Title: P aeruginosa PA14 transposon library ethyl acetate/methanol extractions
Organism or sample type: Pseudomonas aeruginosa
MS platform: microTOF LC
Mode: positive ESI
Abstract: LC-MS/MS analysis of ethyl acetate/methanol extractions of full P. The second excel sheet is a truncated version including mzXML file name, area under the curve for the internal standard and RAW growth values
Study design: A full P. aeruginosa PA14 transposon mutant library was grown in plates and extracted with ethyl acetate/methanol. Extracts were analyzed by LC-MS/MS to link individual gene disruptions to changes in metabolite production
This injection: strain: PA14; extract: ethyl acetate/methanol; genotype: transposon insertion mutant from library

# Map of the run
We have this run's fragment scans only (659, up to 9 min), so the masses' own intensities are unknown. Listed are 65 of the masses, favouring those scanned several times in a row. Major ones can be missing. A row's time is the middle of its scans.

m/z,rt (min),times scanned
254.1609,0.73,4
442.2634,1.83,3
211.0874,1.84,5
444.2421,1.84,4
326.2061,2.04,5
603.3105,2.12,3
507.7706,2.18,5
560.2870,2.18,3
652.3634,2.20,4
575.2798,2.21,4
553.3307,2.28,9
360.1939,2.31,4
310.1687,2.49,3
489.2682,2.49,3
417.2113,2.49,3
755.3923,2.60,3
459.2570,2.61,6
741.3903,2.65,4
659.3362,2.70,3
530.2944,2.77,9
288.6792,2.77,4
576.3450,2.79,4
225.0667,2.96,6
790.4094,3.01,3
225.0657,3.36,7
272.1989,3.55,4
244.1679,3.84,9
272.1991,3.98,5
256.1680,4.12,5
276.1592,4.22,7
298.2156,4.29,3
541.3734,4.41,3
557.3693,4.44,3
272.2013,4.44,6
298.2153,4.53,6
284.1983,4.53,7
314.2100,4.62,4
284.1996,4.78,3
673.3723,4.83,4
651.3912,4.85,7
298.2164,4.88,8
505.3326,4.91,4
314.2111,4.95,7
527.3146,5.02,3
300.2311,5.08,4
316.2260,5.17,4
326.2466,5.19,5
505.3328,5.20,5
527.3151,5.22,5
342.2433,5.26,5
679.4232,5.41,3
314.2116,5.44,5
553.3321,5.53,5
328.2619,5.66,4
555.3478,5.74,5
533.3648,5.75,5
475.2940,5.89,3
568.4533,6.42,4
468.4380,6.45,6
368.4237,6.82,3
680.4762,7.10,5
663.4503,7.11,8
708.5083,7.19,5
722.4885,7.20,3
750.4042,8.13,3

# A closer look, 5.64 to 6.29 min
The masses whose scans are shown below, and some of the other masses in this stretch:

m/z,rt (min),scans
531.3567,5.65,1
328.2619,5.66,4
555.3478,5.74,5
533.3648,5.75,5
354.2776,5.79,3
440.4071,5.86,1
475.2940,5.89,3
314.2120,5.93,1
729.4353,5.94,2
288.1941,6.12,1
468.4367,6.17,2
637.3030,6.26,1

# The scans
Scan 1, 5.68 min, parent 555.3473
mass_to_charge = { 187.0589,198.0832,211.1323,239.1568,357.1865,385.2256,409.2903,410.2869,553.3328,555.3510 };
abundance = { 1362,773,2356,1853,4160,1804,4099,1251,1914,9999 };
Ion formula probably C28H52NaO9+. This scan alone may not settle the call.
Possible structures for C28H52O9 [M+Na]+ (probability):
- CCCCCCCCCC(CC(=O)O)OC(=O)CC(CCCCCCC)OC1OC(C)C(O)C(O)C1O: 26%
- CCCCCCCCCC(CC(=O)OC(CCCCCCC)CC(=O)O)OC1OC(C)C(O)C(O)C1O: 9%
- not listed: 65%
Peak assignments:
- 385.2256 = C20H33O7+
- 409.2903 = C22H42NaO5+
- 555.3510 = C28H52NaO9+ (precursor)

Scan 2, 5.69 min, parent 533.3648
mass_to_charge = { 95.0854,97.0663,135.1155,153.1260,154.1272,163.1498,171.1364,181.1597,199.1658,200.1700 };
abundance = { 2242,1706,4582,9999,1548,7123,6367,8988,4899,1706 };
[M+H]+ of C28H52O9; a weak lead is CCCCCCCCCC(CC(=O)OC(CCCCCCC)CC(=O)O)OC1OC(C)C(O)C(O)C1O or something close to it. Class: Fatty Acyls. This scan alone may not settle the call.
Possible structures for C28H52O9 [M+H]+ (probability):
- CCCCCCCCCC(CC(=O)OC(CCCCCCC)CC(=O)O)OC1OC(C)C(O)C(O)C1O: 24%
- CCCCCCCCCC(CC(=O)O)OC(=O)CC(CCCCCCC)OC1OC(C)C(O)C(O)C1O: 17%
- not listed: 59%
Peak assignments:
- 95.0854 = C7H11+
- 97.0663 = C6H9O+
- 135.1155 = C10H15+
- 153.1260 = C10H17O+
- 171.1364 = C10H19O2+
- 181.1597 = C12H21O+

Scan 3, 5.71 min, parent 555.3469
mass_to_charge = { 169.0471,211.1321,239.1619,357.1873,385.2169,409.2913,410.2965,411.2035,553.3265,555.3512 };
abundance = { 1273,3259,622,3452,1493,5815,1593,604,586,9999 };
Appears at about the same time as scan 2, and together they fit one molecule, C28H52O9, as [M+H]+ there and [M+Na]+ here. From this scan alone: [M+Na]+ of C28H52O9; a weak lead is CCCCCCCCCC(CC(=O)O)OC(=O)CC(CCCCCCC)OC1OC(C)C(O)C(O)C1O or something close to it. Class: Fatty Acyls.
Possible structures for C28H52O9 [M+Na]+ (probability):
- CCCCCCCCCC(CC(=O)O)OC(=O)CC(CCCCCCC)OC1OC(C)C(O)C(O)C1O: 40%
- CCCCCCCCCC(CC(=O)OC(CCCCCCC)CC(=O)O)OC1OC(C)C(O)C(O)C1O: 15%
- not listed: 45%
Peak assignments:
- 169.0471 = C6H10NaO4+
- 409.2913 = C22H42NaO5+
- 555.3512 = C28H52NaO9+ (precursor)

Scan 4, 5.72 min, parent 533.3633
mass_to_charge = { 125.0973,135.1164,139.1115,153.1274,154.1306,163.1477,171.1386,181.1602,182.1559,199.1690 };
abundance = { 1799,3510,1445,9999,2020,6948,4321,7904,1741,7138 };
[M+H]+ of C28H52O9; a weak lead is CCCCCCCCCC(CC(=O)OC(CCCCCCC)CC(=O)O)OC1OC(C)C(O)C(O)C1O or something close to it. Class: Fatty Acyls.
Possible structures for C28H52O9 [M+H]+ (probability):
- CCCCCCCCCC(CC(=O)OC(CCCCCCC)CC(=O)O)OC1OC(C)C(O)C(O)C1O: 26%
- CCCCCCCCCC(CC(=O)O)OC(=O)CC(CCCCCCC)OC1OC(C)C(O)C(O)C1O: 18%
- not listed: 56%
Peak assignments:
- 125.0973 = C8H13O+
- 135.1164 = C10H15+
- 139.1115 = C9H15O+
- 153.1274 = C10H17O+
- 163.1477 = C12H19+
- 171.1386 = C10H19O2+
- 181.1602 = C12H21O+
- 199.1690 = C12H23O2+

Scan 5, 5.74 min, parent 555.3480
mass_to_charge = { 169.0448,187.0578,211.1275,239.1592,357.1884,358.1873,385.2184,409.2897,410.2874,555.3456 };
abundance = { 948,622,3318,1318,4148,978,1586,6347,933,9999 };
Appears at about the same time as scan 2, and together they fit one molecule, C28H52O9, as [M+H]+ there and [M+Na]+ here. From this scan alone: [M+Na]+ of C28H52O9; a weak lead is CCCCCCCCCC(CC(=O)O)OC(=O)CC(CCCCCCC)OC1OC(C)C(O)C(O)C1O or something close to it. Class: Fatty Acyls.
Possible structures for C28H52O9 [M+Na]+ (probability):
- CCCCCCCCCC(CC(=O)O)OC(=O)CC(CCCCCCC)OC1OC(C)C(O)C(O)C1O: 33%
- CCCCCCCCCC(CC(=O)OC(CCCCCCC)CC(=O)O)OC1OC(C)C(O)C(O)C1O: 13%
- not listed: 54%
Peak assignments:
- 239.1592 = C12H24NaO3+
- 409.2897 = C22H42NaO5+
- 555.3456 = C28H52NaO9+ (precursor)

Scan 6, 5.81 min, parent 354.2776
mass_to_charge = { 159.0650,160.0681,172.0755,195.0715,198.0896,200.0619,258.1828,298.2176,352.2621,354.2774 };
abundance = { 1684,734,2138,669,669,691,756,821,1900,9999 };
Ion formula probably C24H36NO+. This scan alone may not settle the call.

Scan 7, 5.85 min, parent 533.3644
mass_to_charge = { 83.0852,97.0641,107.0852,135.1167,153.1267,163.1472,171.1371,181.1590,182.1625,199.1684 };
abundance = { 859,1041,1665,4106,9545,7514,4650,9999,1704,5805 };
[M+H]+ of C28H52O9; a weak lead is CCCCCCCCCC(CC(=O)OC(CCCCCCC)CC(=O)O)OC1OC(C)C(O)C(O)C1O or something close to it. Class: Fatty Acyls.
Possible structures for C28H52O9 [M+H]+ (probability):
- CCCCCCCCCC(CC(=O)OC(CCCCCCC)CC(=O)O)OC1OC(C)C(O)C(O)C1O: 26%
- CCCCCCCCCC(CC(=O)O)OC(=O)CC(CCCCCCC)OC1OC(C)C(O)C(O)C1O: 18%
- not listed: 56%
Peak assignments:
- 83.0852 = C6H11+
- 97.0641 = C6H9O+
- 107.0852 = C8H11+
- 135.1167 = C10H15+
- 153.1267 = C10H17O+
- 163.1472 = C12H19+
- 171.1371 = C10H19O2+
- 181.1590 = C12H21O+
- 199.1684 = C12H23O2+

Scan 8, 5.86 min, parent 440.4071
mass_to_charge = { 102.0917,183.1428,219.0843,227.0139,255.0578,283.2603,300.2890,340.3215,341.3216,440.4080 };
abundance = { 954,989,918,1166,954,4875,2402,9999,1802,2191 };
Ion C27H54NO3+, likely [M+H]+ of C27H53NO3; structure open.
Possible structures for C27H53NO3 [M+H]+ (probability):
- CCCCCCCCCCCCCCCC(=O)OCCN1C(C)(C)CC(O)CC1(C)C (in silico): 20%
- not listed: 80%
Peak assignments:
- 102.0917 = C5H12NO+
- 283.2603 = C18H35O2+
- 300.2890 = C18H38NO2+
- 340.3215 = C21H42NO2+
- 341.3216 = C25H41+
- 440.4080 = C27H54NO3+ (precursor)

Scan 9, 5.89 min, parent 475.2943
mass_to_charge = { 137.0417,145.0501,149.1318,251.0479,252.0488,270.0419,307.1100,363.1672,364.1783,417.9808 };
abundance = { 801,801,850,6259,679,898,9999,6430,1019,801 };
[M+H]+ of C28H43O4P; best candidate, uncertain: bis(2,4-ditert-butylphenyl) hydrogen phosphate, CC(C)(C)c1ccc(OP(=O)(O)Oc2ccc(C(C)(C)C)cc2C(C)(C)C)c(C(C)(C)C)c1. Class: Organic phosphoric acids and derivatives.
Possible structures for C28H43O4P [M+H]+ (probability):
- bis(2,4-ditert-butylphenyl) hydrogen phosphate, CC(C)(C)c1ccc(OP(=O)(O)Oc2ccc(C(C)(C)C)cc2C(C)(C)C)c(C(C)(C)C)c1: 69%
- not listed: 31%
Peak assignments:
- 149.1318 = C11H17+
- 307.1100 = C16H20O4P+
- 363.1672 = C20H28O4P+

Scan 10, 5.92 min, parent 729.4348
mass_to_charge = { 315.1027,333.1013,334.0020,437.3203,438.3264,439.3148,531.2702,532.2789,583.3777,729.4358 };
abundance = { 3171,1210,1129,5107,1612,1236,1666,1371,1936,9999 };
Ion C36H66NaO13+, likely [M+Na]+ of C36H66O13; structure open. Class: Fatty Acyls. This scan alone may not settle the call.
Possible structures for C36H66O13 [M+Na]+ (probability):
- CCCCCCCCCCCC(CC(=O)OC(CCCCCCC)CC(=O)O)OC1OC(C)C(O)C(O)C1OC1OC(C)C(O)C(O)C1O (in silico): 16%
- not listed: 84%
Peak assignments:
- 333.1013 = C10H21O12+
- 583.3777 = C30H56NaO9+
- 729.4358 = C36H66NaO13+ (precursor)

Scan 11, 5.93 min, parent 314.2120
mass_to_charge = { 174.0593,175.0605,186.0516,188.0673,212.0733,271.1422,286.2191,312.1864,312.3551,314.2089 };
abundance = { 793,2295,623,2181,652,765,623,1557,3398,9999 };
Ion formula probably C20H28NO2+.

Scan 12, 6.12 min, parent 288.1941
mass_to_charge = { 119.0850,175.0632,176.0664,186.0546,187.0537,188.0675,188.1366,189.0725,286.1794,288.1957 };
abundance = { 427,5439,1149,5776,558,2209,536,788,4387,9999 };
Ion formula probably C18H26NO2+. This scan alone may not settle the call.

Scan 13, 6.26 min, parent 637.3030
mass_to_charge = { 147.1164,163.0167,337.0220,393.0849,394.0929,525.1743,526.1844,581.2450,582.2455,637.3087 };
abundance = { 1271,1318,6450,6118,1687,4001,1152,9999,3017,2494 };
Ion formula probably C33H51O8P2+.
Possible structures for C33H50O8P2 [M+H]+ (probability):
- CC(C)(C)c1ccc(OP2(=O)OCC3(CO2)COP(=O)(Oc2ccc(C(C)(C)C)cc2C(C)(C)C)OC3)c(C(C)(C)C)c1: 47%
- not listed: 53%
Peak assignments:
- 147.1164 = C11H15+
- 393.0849 = C15H23O8P2+
- 525.1743 = C25H35O8P2+
- 581.2450 = C29H43O8P2+ loss of C4H8
- 637.3087 = C33H51O8P2+ (precursor)

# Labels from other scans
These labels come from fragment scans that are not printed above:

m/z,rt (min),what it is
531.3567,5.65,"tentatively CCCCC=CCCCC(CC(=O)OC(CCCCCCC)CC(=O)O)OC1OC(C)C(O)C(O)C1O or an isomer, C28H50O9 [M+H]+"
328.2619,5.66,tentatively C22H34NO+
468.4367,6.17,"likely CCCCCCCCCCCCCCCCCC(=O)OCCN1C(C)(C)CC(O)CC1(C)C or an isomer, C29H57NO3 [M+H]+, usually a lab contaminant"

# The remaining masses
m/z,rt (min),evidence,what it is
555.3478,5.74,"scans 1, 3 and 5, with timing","tentatively CCCCCCCCCC(CC(=O)O)OC(=O)CC(CCCCCCC)OC1OC(C)C(O)C(O)C1O or an isomer, C28H52O9 [M+Na]+, though it may just be [M+Na]+ of the molecule that gives 533.3648 (C28H52O9)"
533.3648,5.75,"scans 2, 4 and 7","tentatively CCCCCCCCCC(CC(=O)OC(CCCCCCC)CC(=O)O)OC1OC(C)C(O)C(O)C1O or an isomer, C28H52O9 [M+H]+"
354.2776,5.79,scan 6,tentatively C24H36NO+
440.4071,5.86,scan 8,probably C27H53NO3 [M+H]+
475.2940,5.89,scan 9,"tentatively bis(2,4-ditert-butylphenyl) hydrogen phosphate, C28H43O4P [M+H]+, usually a lab contaminant"
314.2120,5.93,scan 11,tentatively C20H28NO2+
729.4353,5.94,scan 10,probably C36H66O13 [M+Na]+
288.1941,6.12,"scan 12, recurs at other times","tentatively C18H26NO2+ (perhaps background, or a peak's tail)"
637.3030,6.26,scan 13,tentatively C33H51O8P2+